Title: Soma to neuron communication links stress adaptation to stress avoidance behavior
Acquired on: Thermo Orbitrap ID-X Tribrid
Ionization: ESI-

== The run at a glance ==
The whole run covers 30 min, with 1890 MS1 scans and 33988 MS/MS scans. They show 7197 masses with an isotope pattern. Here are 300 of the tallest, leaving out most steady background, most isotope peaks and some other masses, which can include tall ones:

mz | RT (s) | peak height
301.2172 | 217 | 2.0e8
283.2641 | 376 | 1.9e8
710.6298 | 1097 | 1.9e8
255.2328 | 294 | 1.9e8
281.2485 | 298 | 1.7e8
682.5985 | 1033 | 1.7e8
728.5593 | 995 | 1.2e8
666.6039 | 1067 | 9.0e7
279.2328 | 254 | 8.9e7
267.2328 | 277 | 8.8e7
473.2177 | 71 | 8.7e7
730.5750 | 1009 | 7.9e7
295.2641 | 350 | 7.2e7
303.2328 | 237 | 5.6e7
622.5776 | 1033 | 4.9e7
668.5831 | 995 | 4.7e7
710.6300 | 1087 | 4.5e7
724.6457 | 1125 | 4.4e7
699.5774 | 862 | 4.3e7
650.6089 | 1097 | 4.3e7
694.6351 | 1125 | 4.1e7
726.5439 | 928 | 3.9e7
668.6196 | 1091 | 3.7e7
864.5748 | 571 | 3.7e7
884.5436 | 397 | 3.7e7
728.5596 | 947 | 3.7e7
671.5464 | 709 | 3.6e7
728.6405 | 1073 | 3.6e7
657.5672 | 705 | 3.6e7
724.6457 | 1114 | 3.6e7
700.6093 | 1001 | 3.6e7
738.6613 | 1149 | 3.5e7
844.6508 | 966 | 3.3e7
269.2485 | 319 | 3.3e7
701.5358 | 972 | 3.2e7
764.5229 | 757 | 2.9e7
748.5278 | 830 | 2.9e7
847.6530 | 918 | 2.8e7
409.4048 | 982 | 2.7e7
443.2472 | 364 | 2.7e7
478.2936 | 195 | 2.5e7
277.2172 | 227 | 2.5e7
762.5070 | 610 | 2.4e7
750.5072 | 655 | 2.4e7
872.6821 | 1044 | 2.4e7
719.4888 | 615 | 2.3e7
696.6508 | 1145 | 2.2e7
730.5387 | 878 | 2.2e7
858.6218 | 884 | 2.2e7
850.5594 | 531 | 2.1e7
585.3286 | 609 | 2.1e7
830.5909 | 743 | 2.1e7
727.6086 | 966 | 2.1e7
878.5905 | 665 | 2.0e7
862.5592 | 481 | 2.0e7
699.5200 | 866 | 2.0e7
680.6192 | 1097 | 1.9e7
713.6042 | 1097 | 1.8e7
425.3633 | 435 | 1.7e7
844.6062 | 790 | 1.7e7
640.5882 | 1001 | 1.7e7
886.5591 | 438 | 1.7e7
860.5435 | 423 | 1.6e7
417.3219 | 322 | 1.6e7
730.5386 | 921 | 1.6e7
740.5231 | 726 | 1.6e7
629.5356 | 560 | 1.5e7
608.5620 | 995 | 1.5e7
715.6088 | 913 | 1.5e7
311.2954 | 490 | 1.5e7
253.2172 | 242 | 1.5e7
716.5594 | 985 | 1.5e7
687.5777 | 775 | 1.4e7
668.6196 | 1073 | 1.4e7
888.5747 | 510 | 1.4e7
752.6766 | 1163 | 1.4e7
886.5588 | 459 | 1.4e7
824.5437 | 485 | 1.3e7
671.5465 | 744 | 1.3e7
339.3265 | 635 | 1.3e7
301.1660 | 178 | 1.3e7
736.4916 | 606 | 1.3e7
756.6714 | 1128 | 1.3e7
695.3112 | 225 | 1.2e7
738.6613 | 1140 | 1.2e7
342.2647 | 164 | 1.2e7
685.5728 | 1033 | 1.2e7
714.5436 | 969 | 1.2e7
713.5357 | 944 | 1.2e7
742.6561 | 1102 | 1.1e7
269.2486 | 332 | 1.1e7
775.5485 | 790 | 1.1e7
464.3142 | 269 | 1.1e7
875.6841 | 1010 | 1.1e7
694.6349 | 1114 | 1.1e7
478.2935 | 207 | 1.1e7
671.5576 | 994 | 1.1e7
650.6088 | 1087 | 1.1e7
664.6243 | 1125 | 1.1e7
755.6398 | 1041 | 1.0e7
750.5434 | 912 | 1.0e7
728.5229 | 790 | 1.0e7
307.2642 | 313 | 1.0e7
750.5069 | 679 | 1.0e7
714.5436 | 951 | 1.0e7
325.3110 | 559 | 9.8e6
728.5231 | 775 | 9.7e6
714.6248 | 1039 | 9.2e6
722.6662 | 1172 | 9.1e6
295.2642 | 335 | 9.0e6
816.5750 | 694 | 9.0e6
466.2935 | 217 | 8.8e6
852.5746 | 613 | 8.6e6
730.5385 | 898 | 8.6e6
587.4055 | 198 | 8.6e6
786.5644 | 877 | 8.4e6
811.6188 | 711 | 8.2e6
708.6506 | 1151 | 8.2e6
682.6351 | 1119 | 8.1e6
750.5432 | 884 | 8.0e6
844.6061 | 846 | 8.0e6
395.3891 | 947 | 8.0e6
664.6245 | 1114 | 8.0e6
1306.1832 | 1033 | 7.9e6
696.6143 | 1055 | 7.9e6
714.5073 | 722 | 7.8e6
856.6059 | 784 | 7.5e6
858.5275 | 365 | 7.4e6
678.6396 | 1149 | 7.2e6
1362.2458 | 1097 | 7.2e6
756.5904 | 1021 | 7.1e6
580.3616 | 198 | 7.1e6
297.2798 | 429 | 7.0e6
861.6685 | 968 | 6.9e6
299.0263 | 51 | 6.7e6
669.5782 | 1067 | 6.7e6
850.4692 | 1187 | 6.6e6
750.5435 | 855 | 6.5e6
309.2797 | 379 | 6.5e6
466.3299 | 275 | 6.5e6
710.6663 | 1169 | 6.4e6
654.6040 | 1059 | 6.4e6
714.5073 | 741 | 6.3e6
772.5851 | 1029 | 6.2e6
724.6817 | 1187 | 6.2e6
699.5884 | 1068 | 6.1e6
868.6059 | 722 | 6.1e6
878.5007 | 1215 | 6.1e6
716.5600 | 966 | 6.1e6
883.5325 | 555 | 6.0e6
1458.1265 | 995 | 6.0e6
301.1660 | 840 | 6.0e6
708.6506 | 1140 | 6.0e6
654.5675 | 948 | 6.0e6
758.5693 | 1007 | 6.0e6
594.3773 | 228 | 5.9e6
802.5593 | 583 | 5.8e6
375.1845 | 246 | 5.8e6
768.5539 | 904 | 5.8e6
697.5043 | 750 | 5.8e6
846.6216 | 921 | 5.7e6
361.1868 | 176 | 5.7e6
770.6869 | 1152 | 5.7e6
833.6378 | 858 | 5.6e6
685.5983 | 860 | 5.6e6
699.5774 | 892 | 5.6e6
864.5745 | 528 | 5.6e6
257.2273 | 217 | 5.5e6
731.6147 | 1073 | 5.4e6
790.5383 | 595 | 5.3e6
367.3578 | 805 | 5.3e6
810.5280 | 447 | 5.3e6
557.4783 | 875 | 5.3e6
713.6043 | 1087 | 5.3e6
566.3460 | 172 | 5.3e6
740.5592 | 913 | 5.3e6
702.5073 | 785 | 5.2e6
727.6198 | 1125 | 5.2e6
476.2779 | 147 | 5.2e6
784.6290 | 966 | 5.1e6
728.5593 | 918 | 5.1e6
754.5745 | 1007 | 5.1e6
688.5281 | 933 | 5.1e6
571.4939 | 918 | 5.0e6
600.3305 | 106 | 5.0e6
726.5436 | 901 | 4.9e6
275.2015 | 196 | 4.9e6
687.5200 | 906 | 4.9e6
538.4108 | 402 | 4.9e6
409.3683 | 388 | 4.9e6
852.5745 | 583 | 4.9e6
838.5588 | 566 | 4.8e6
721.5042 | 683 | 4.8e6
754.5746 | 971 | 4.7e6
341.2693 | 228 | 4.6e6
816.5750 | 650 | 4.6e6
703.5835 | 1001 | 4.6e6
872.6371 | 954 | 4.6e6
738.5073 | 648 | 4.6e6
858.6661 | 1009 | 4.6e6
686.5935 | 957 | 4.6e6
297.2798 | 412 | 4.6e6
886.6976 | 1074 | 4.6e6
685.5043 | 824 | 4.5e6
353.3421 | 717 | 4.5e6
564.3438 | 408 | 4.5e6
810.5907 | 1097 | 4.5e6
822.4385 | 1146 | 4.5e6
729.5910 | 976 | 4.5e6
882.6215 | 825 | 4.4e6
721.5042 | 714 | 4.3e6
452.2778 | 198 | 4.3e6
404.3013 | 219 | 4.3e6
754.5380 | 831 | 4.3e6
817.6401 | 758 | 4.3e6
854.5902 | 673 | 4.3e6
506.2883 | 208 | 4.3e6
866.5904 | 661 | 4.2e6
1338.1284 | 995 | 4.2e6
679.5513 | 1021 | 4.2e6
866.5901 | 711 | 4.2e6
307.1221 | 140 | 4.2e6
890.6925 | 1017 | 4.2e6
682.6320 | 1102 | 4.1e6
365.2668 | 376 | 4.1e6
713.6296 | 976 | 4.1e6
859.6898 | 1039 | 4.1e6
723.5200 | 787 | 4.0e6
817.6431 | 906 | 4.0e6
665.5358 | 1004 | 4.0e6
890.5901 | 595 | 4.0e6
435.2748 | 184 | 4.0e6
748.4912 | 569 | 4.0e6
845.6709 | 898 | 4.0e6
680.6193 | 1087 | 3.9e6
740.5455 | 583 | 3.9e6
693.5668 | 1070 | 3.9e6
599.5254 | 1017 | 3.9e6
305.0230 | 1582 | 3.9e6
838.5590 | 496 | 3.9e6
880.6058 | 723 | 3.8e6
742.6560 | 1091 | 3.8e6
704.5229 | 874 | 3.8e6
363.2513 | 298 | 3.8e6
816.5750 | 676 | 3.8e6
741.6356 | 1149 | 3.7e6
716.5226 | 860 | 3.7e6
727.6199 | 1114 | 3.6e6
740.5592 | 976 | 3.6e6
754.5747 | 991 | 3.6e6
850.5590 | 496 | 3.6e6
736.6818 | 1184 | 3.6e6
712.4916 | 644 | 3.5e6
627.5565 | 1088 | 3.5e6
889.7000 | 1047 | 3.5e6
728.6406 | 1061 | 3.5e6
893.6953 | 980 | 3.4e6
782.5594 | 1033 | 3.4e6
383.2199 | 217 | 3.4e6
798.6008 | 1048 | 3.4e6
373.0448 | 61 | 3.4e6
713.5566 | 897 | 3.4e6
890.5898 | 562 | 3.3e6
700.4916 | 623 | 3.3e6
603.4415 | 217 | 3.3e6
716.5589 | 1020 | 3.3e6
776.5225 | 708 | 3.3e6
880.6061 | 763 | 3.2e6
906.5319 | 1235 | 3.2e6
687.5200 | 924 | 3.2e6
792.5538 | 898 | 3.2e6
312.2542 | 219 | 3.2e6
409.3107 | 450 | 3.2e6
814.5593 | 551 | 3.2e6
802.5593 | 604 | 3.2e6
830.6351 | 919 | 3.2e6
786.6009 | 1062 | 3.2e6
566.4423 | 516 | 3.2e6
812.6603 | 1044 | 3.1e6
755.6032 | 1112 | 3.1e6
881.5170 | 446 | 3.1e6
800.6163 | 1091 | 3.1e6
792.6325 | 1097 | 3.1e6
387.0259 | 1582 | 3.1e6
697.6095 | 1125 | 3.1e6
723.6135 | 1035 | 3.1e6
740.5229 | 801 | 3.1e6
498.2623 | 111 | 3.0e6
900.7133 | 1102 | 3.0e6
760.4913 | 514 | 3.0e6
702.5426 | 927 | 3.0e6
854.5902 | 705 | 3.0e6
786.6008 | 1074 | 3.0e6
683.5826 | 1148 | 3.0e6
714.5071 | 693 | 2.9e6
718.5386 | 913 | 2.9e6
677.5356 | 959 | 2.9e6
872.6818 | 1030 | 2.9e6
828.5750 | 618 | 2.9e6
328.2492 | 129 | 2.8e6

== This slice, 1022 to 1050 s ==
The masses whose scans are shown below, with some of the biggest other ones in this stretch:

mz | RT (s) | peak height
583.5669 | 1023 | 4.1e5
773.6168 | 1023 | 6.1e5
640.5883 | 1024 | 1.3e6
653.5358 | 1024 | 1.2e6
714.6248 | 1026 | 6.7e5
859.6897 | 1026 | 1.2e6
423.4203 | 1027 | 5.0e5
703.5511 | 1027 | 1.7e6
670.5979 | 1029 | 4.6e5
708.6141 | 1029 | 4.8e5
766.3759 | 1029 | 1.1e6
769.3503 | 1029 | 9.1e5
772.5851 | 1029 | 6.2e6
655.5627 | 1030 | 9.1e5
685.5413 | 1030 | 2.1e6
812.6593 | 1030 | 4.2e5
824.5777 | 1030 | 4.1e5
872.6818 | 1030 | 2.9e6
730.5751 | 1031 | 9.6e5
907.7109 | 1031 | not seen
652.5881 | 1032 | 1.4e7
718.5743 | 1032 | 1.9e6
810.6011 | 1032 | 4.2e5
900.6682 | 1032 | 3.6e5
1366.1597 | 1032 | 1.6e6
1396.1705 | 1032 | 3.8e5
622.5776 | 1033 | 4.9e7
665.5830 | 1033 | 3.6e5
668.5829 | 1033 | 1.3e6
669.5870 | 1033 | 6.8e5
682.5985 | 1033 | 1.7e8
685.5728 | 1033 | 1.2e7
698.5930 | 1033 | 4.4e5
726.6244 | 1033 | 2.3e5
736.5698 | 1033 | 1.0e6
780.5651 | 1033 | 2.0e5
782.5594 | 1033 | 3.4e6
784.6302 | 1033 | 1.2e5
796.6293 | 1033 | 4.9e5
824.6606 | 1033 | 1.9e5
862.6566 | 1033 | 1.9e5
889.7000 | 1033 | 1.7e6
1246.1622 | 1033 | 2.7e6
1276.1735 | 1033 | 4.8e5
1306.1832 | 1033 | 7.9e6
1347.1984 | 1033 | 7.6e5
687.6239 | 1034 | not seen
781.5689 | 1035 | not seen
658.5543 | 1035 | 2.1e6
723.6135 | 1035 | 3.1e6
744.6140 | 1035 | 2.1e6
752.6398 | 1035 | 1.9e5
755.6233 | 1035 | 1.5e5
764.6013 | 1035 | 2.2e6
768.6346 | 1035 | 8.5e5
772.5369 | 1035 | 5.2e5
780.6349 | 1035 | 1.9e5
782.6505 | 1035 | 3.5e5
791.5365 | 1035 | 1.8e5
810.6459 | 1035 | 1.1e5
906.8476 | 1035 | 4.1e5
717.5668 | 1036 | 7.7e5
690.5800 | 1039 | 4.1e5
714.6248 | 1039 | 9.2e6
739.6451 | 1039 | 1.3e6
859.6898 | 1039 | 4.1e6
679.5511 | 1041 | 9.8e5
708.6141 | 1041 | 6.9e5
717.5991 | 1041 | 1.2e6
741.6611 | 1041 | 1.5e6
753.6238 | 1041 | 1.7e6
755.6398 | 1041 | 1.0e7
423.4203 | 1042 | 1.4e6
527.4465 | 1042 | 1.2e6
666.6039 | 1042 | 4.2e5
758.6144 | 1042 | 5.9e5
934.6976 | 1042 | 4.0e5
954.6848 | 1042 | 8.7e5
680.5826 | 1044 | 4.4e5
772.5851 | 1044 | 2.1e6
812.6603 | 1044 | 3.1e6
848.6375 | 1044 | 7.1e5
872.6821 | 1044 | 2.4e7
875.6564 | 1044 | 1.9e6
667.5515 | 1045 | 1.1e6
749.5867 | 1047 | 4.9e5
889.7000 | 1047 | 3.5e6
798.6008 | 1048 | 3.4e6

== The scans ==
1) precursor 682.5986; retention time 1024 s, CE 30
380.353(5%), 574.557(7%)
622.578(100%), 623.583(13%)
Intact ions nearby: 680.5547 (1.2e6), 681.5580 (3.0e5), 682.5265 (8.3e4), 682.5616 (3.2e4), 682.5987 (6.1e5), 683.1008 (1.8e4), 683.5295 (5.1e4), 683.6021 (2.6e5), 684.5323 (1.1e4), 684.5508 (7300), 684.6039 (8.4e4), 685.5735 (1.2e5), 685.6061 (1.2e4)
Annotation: Ion formula C41H80NO6-; adduct and structure open.
Peak formulas, by exact mass: m/z 380.353 C24H46NO2- | m/z 574.557 C38H72NO2- | m/z 622.578 C39H76NO4- loss of C2H4O2

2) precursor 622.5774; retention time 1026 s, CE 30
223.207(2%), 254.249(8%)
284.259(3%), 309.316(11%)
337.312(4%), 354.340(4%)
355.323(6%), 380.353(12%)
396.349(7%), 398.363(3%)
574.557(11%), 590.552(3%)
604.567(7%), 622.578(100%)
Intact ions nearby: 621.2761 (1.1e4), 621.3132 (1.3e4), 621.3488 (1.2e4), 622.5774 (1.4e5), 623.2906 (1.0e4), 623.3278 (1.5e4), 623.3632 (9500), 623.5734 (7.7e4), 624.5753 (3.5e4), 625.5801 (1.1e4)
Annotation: Elutes with scan 1, and together they fit one molecule, C39H77NO4, as [M+CH3COO]- there and [M-H]- here. That would make the ion C39H76NO4-.
Peak formulas, by exact mass: m/z 223.207 C15H27O- | m/z 254.249 C16H32NO- | m/z 284.259 C17H34NO2- | m/z 309.316 C21H41O- | m/z 380.353 C24H46NO2- | m/z 396.349 C24H46NO3- | m/z 398.363 C24H48NO3- | m/z 574.557 C38H72NO2- loss of CH4O2 | m/z 590.552 C38H72NO3- loss of CH4O | m/z 604.567 C39H74NO3- loss of H2O | m/z 622.578 precursor

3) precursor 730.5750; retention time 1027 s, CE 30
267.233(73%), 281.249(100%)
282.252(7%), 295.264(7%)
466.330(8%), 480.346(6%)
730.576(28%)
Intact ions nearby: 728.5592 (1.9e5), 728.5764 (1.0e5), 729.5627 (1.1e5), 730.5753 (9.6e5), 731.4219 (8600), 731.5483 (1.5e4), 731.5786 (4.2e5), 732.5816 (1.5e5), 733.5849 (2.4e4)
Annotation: Ion formula C41H81NO7P-; adduct and structure open. Likely class: Glycerophospholipids.
Peak formulas, by exact mass: m/z 267.233 C17H31O2- | m/z 281.249 C18H33O2- | m/z 295.264 C19H35O2- | m/z 466.330 C23H49NO6P- | m/z 480.346 C24H51NO6P- | m/z 730.576 precursor

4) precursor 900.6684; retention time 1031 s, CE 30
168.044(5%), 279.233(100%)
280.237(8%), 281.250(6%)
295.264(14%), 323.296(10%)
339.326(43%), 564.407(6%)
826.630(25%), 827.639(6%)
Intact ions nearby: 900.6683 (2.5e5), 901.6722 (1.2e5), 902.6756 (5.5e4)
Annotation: Level 3: PC 18:2_22:0 | C48H92NO8P | [M+CH3COO]-.
Peak formulas, by exact mass: m/z 168.044 C4H11NO4P- | m/z 279.233 C18H31O2- | m/z 295.264 C19H35O2- | m/z 323.296 C21H39O2- | m/z 339.326 C22H43O2- | m/z 826.630 C47H89NO8P- loss of C3H6O2

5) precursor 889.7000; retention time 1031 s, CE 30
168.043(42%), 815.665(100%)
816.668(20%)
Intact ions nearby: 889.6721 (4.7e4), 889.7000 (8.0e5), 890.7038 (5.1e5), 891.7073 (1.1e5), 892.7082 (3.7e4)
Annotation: [M+CH3COO]- of SM 42:1;O3, C47H95N2O7P.
Peak formulas, by exact mass: m/z 168.043 C4H11NO4P- | m/z 815.665 C46H92N2O7P- loss of C3H6O2

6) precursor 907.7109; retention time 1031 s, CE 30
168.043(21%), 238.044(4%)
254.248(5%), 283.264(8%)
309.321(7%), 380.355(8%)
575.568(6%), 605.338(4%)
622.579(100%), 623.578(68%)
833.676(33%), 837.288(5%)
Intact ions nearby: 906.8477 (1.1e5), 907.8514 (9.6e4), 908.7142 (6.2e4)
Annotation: Ion formula C49H100N2O10P-; adduct and structure open. Another ion of the same compound would help confirm this.
Peak formulas, by exact mass: m/z 168.043 C4H11NO4P- | m/z 254.248 C16H32NO- | m/z 283.264 C18H35O2- | m/z 622.579 C39H76NO4- | m/z 833.676 C46H94N2O8P- loss of C3H6O2

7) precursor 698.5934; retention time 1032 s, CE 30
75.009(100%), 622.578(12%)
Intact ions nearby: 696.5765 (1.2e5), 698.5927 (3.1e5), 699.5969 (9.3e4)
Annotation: Ion formula probably C41H80NO7-.
Peak formulas, by exact mass: m/z 75.009 C2H3O3- | m/z 622.578 C39H76NO4- loss of C2H4O3

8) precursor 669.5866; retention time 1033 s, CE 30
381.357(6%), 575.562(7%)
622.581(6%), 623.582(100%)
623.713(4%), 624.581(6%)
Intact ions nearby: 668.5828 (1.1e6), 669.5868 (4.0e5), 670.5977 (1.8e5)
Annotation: Ion formula C40H78NO6-; adduct and structure open. What was isolated is the M+1 isotope of that ion.

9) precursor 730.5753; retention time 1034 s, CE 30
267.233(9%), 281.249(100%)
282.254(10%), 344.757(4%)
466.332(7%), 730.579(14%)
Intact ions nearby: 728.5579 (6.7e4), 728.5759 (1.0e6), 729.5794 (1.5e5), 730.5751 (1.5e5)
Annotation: Ion C41H81NO7P-, likely [M-H]- of C41H82NO7P; structure open. Likely class: Glycerophospholipids.
Peak formulas, by exact mass: m/z 267.233 C17H31O2- | m/z 281.249 C18H33O2- | m/z 730.579 precursor

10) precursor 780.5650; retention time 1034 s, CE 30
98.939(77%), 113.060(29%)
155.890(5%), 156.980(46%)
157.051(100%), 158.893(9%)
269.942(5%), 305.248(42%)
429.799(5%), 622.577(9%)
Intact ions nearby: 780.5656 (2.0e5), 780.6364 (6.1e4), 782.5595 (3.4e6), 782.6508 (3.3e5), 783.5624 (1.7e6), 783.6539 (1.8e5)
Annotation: No formula scored well. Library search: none.

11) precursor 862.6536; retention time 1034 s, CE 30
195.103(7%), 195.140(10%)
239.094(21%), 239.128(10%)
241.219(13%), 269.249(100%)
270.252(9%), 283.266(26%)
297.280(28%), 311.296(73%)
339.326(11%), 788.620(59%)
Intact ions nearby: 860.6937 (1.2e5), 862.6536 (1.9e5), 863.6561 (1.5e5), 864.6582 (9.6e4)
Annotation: [M+CH3COO]- of PC 37:0, C45H90NO8P (rule-based lipid annotation).
Peak formulas, by exact mass: m/z 195.103 C11H15O3- | m/z 195.140 C12H19O2- | m/z 269.249 C17H33O2- | m/z 297.280 C19H37O2- | m/z 311.296 C20H39O2- | m/z 339.326 C22H43O2-

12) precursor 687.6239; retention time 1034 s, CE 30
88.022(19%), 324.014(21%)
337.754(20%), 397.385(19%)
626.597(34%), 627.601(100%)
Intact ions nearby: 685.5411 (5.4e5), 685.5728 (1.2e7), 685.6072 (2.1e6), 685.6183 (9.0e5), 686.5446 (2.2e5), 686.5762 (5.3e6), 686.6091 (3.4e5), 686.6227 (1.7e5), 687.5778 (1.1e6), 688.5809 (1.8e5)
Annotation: Likely inorganic or metal-containing ion.

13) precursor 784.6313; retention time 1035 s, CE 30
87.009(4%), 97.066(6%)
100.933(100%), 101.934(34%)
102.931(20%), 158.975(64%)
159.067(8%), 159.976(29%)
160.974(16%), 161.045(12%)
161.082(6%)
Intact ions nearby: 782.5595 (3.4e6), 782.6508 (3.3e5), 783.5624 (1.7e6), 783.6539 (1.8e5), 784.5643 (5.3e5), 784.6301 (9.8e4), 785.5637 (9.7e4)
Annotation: No formula scored well. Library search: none. The spectrum may be mixed.

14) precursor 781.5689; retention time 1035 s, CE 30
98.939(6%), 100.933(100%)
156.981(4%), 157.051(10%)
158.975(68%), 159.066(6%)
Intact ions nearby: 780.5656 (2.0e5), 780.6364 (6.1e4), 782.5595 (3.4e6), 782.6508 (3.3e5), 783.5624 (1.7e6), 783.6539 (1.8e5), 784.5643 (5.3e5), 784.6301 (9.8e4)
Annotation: No formula scored well. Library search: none.

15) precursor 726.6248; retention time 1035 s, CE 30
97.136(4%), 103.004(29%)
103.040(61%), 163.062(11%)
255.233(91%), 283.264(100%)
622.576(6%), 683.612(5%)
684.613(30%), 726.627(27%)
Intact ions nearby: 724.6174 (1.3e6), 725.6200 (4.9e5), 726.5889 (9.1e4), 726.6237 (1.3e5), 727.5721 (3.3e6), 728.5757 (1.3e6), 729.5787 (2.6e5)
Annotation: Ion formula probably C43H84NO7-. Another ion of the same compound would help confirm this.
Peak formulas, by exact mass: m/z 103.004 C3H3O4- | m/z 103.040 C4H7O3- | m/z 163.062 C6H11O5- | m/z 255.233 C16H31O2- | m/z 283.264 C18H35O2- | m/z 684.613 C41H82NO6- loss of C2H2O | m/z 726.627 precursor

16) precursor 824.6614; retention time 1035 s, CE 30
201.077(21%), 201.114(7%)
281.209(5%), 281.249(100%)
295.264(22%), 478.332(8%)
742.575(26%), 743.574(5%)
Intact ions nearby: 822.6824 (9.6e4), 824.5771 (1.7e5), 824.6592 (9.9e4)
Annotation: Ion formula probably C48H90NO9-. Another ion of the same compound would help confirm this. The spectrum may be mixed.
Peak formulas, by exact mass: m/z 201.077 C9H13O5- | m/z 201.114 C10H17O4- | m/z 281.249 C18H33O2- | m/z 295.264 C19H35O2- | m/z 742.575 C46H78O7-•

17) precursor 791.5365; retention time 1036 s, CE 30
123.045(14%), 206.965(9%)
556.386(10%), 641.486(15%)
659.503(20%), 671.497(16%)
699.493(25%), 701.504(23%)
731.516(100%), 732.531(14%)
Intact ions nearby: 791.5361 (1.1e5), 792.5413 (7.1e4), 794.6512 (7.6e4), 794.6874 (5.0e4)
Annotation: Precursor loses C2H4O2 to 731.516. No formula scored well. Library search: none.

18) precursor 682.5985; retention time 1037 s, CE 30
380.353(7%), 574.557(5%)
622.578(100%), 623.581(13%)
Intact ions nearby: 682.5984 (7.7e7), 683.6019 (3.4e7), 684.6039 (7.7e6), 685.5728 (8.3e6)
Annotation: Ion formula C41H80NO6-; adduct and structure open.
Peak formulas, by exact mass: m/z 380.353 C24H46NO2- | m/z 574.557 C38H72NO2- | m/z 622.578 C39H76NO4- loss of C2H4O2

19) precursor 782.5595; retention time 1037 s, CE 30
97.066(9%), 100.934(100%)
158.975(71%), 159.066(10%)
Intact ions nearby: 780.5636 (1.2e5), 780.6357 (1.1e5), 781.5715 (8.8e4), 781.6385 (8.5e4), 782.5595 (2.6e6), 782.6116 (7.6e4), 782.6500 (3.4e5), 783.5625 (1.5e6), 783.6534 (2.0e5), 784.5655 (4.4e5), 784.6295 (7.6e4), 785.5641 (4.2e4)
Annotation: No formula scored well. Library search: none.

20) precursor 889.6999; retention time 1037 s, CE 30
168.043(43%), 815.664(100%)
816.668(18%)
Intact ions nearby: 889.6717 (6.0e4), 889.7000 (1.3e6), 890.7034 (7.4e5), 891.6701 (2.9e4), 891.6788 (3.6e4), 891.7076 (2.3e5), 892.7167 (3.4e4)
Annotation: [M+CH3COO]- of SM 42:1;O3, C47H95N2O7P.
Peak formulas, by exact mass: m/z 168.043 C4H11NO4P- | m/z 815.664 C46H92N2O7P- loss of C3H6O2

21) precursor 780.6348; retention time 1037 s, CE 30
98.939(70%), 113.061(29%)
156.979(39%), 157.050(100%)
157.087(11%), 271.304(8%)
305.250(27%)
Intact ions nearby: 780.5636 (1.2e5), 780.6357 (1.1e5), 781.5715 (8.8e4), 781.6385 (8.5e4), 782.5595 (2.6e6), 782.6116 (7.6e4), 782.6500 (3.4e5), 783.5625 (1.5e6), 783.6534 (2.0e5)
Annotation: No formula scored well. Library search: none. The spectrum may be mixed.

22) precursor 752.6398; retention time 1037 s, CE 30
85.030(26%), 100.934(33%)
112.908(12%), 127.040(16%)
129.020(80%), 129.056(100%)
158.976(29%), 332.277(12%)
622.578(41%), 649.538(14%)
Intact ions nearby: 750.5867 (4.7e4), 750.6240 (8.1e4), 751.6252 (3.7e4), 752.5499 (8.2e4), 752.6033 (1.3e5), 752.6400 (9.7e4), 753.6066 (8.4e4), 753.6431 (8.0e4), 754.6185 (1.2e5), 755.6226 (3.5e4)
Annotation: No formula scored well. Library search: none. The spectrum may be mixed.

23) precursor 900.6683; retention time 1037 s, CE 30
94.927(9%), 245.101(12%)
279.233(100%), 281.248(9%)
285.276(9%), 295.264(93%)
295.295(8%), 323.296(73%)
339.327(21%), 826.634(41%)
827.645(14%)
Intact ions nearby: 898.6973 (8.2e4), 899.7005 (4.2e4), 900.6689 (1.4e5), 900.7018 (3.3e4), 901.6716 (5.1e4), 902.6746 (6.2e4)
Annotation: The fragments point to phosphatidylcholine: PC 19:1_21:1, C48H92NO8P, [M+CH3COO]-.
Peak formulas, by exact mass: m/z 279.233 C18H31O2- | m/z 281.248 C18H33O2- | m/z 295.264 C19H35O2- | m/z 323.296 C21H39O2- | m/z 339.327 C22H43O2- | m/z 826.634 C47H89NO8P- loss of C3H6O2

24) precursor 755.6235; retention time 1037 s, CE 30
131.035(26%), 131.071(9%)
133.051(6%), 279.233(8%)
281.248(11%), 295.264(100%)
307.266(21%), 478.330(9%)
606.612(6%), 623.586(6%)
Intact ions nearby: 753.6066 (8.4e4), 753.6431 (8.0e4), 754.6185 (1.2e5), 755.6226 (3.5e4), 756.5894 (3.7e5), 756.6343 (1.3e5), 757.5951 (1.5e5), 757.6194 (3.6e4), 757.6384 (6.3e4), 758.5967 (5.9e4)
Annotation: No formula scored well. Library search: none.

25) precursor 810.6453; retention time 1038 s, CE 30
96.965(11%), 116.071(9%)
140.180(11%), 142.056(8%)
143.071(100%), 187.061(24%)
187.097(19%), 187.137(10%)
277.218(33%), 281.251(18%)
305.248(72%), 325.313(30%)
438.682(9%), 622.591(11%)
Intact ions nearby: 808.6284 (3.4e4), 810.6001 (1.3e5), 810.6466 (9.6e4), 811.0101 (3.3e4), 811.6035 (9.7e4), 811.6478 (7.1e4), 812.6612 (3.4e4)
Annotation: No formula scored well. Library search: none. The spectrum may be mixed.

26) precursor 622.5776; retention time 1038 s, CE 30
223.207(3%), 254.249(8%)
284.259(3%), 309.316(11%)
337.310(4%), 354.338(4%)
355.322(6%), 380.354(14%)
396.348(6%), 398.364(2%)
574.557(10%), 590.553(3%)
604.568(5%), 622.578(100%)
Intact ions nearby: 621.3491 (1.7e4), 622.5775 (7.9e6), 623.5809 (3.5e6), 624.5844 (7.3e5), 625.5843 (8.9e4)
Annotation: This mass peaks at the same time as that of scan 1, and together they fit one molecule, C39H77NO4, as [M+CH3COO]- there and [M-H]- here. So this ion is probably C39H76NO4-.
Peak formulas, by exact mass: m/z 223.207 C15H27O- | m/z 254.249 C16H32NO- | m/z 284.259 C17H34NO2- | m/z 309.316 C21H41O- | m/z 354.338 C22H44NO2- | m/z 355.322 C22H43O3- | m/z 380.354 C24H46NO2- | m/z 396.348 C24H46NO3- | m/z 398.364 C24H48NO3- | m/z 574.557 C38H72NO2- loss of CH4O2 | m/z 590.553 C38H72NO3- loss of CH4O | m/z 604.568 C39H74NO3- loss of H2O | m/z 622.578 precursor

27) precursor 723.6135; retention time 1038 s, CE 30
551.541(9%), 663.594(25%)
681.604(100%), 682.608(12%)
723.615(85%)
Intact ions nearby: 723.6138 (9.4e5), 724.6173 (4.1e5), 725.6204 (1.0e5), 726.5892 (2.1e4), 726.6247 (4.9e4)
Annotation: Ion formula C44H83O7-; adduct and structure open.
Peak formulas, by exact mass: m/z 551.541 C36H71O3- | m/z 663.594 C42H79O5- loss of C2H4O2 | m/z 681.604 C42H81O6- loss of C2H2O | m/z 723.615 precursor

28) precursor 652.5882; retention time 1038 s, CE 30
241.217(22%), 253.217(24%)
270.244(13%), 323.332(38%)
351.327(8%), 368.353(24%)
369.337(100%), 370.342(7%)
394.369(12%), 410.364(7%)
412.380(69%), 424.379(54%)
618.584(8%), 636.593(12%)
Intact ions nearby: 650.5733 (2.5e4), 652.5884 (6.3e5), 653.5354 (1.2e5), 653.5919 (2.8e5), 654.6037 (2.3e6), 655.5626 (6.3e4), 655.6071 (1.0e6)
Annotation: Ion formula C40H78NO5-; adduct and structure open.
Peak formulas, by exact mass: m/z 241.217 C15H29O2- | m/z 253.217 C16H29O2- | m/z 270.244 C16H32NO2- | m/z 323.332 C22H43O- | m/z 351.327 C23H43O2- | m/z 368.353 C23H46NO2- | m/z 369.337 C23H45O3- | m/z 394.369 C25H48NO2- | m/z 410.364 C25H48NO3- | m/z 412.380 C25H50NO3- | m/z 424.379 C26H50NO3-

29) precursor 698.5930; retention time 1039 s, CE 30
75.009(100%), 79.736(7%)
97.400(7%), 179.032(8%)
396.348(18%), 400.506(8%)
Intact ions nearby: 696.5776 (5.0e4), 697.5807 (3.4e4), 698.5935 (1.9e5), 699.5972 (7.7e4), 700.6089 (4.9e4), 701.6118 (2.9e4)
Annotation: Ion formula probably C41H80NO7-.
Peak formulas, by exact mass: m/z 75.009 C2H3O3- | m/z 396.348 C24H46NO3-

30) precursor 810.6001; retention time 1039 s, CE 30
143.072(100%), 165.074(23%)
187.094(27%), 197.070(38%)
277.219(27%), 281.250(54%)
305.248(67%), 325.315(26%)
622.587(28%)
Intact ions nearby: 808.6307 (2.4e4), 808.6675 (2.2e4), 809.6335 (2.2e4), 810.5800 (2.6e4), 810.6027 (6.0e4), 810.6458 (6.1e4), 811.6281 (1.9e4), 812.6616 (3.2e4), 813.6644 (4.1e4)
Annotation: Ion formula probably C46H85NO8P-. Likely class: Glycerophospholipids. The spectrum may be mixed.
Peak formulas, by exact mass: m/z 143.072 C7H11O3- | m/z 197.070 C9H11NO4-• | m/z 305.248 C20H33O2-

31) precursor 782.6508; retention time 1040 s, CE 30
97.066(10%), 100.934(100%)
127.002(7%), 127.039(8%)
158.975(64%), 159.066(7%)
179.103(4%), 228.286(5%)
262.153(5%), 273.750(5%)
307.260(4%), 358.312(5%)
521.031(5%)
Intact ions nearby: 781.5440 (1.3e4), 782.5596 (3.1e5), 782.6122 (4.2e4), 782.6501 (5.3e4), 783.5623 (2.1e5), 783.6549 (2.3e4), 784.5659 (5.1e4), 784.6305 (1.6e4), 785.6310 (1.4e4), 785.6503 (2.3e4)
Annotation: No formula scored well. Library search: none. The spectrum may be mixed.

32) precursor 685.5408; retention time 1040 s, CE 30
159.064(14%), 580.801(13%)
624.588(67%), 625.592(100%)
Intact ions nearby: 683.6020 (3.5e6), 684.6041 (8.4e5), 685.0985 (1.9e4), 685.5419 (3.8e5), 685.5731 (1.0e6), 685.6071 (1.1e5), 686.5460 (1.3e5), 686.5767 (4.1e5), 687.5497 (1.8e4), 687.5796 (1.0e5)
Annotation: Likely inorganic or metal-containing ion. The spectrum may be mixed.

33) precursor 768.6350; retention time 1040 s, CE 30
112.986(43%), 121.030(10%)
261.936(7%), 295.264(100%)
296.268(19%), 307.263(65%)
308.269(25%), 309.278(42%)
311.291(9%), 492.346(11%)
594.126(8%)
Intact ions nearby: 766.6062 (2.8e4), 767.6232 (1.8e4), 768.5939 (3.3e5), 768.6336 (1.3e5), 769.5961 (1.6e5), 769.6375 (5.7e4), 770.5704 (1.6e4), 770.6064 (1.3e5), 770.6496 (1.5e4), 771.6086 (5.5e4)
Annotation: Ion formula probably C45H86NO8-. Another ion of the same compound would help confirm this. The spectrum may be mixed.

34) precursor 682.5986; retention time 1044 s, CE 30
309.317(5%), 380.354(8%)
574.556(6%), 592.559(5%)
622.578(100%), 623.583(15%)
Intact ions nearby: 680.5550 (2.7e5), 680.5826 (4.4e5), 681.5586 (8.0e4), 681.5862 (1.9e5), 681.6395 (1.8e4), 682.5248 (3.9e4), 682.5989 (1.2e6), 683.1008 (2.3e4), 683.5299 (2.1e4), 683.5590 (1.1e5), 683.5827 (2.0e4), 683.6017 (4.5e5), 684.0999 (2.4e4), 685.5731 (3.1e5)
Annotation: Ion formula C41H80NO6-; adduct and structure open.
Peak formulas, by exact mass: m/z 309.317 C21H41O- | m/z 380.354 C24H46NO2- | m/z 574.556 C38H72NO2- | m/z 622.578 C39H76NO4- loss of C2H4O2

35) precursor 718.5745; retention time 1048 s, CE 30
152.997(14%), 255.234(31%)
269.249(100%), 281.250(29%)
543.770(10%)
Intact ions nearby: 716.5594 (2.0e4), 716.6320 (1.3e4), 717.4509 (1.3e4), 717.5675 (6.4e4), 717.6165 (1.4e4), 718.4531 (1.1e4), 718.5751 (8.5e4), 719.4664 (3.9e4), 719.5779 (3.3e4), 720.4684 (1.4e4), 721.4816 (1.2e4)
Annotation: Ion formula probably C40H81NO7P-. Likely class: Glycerophospholipids.
Peak formulas, by exact mass: m/z 255.234 C16H31O2- | m/z 269.249 C17H33O2-

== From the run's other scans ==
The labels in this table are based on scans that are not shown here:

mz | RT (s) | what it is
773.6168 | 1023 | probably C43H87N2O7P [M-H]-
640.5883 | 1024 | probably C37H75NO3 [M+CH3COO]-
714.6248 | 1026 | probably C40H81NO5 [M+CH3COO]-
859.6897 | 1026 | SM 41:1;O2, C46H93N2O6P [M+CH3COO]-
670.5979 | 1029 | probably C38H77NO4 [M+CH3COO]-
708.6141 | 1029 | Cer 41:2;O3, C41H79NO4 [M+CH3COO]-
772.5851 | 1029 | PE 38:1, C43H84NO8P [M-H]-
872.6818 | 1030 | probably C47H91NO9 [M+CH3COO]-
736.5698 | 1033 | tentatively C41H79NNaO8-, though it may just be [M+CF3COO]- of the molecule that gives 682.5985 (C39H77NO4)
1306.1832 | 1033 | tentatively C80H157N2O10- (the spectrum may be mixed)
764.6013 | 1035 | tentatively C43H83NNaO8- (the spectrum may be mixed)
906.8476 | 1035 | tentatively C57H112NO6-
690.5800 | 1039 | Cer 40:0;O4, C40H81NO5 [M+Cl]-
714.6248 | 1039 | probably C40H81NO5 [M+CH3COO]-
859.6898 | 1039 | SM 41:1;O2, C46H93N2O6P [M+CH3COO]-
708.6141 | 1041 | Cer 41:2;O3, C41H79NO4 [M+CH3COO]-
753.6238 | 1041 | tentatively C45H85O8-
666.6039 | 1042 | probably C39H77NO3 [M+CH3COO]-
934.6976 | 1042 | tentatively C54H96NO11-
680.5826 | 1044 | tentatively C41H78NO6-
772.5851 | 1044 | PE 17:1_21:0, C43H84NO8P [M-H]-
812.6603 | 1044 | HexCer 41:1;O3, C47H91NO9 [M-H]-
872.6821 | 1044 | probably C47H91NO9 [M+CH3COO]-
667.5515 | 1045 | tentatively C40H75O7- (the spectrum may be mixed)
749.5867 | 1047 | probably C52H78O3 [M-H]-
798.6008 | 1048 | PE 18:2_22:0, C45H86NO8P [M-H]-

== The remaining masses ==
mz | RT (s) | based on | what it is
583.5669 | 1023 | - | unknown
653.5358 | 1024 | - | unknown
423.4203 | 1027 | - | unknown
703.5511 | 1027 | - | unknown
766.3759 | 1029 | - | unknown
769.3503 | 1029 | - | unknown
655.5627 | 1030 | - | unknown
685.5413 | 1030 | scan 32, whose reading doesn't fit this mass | unknown
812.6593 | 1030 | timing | probably [M-H]- of the molecule that gives 872.6818 (C47H91NO9)
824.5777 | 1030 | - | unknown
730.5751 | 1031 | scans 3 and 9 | probably C41H82NO7P [M-H]-
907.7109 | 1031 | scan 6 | probably C49H100N2O10P- (not in the survey scan, so doubtful)
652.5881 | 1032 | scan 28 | C40H78NO5-
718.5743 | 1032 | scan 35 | tentatively C40H81NO7P-
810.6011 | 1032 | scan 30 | tentatively C46H85NO8P- (the spectrum may be mixed)
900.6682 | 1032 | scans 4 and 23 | PC 18:2_22:0, C48H92NO8P [M+CH3COO]-
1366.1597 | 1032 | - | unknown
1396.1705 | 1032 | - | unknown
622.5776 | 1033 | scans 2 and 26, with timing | probably [M-H]- of the molecule that gives 682.5985 (C39H77NO4)
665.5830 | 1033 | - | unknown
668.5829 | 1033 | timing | probably [M+HCOO]- of the molecule that gives 682.5985 (C39H77NO4)
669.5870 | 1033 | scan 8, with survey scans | probably an isotope peak of 668.5829
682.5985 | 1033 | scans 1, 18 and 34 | C41H80NO6-, which with 622.5776, 668.5829, 658.5543, 685.5728 and 1246.1622 fits [M+CH3COO]- of C39H77NO4
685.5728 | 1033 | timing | probably [M+NO3]- of the molecule that gives 682.5985 (C39H77NO4)
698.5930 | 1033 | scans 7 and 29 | tentatively C41H80NO7-
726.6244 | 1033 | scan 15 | tentatively C43H84NO7-
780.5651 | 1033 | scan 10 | unknown
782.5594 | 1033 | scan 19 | unknown
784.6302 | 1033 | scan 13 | unknown
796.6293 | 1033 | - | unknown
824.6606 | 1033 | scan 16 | tentatively C48H90NO9- (the spectrum may be mixed)
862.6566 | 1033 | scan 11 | PC 37:0, C45H90NO8P [M+CH3COO]-
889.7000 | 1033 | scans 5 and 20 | SM 42:1;O3, C47H95N2O7P [M+CH3COO]-
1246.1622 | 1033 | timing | probably [2M-H]- of the molecule that gives 682.5985 (C39H77NO4)
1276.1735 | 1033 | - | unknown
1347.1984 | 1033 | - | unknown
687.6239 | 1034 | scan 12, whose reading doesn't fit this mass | unknown
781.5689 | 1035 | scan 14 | unknown
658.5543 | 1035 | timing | probably [M+Cl]- of the molecule that gives 682.5985 (C39H77NO4)
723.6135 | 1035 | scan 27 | C44H83O7-
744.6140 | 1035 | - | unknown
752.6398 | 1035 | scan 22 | unknown
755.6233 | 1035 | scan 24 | unknown
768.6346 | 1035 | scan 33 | tentatively C45H86NO8- (the spectrum may be mixed)
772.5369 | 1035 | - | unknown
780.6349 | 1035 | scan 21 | unknown
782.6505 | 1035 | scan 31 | unknown
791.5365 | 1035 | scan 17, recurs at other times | unknown (perhaps background, or a peak's tail)
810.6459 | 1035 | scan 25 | unknown
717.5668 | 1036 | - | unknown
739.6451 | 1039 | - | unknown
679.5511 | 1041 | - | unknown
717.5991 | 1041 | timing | probably [M+NO3]- of the molecule that gives 690.5800 (Cer 40:0;O4)
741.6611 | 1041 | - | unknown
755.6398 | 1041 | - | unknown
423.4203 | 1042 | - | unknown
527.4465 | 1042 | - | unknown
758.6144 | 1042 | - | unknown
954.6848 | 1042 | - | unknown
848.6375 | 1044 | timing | probably [M+Cl]- of the molecule that gives 812.6603 (HexCer 41:1;O3)
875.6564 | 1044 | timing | probably [M+NO3]- of the molecule that gives 812.6603 (HexCer 41:1;O3)
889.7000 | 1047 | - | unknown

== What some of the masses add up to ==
- At 1030 s, 2 masses probably come from one molecule, C47H91NO9: 872.6818 [M+CH3COO]- and 812.6593 [M-H]-.
- At 1033 s, 6 masses probably come from one molecule, C39H77NO4: 682.5985 [M+CH3COO]-, 622.5776 [M-H]-, 668.5829 [M+HCOO]-, 658.5543 [M+Cl]-, 685.5728 [M+NO3]- and 1246.1622 [2M-H]-.
- At 1039 s, 2 masses probably come from one molecule, Cer 40:0;O4 (C40H81NO5): 690.5800 [M+Cl]- and 717.5991 [M+NO3]-.
- At 1044 s, 3 masses probably come from one molecule, HexCer 41:1;O3 (C47H91NO9): 812.6603 [M-H]-, 848.6375 [M+Cl]- and 875.6564 [M+NO3]-.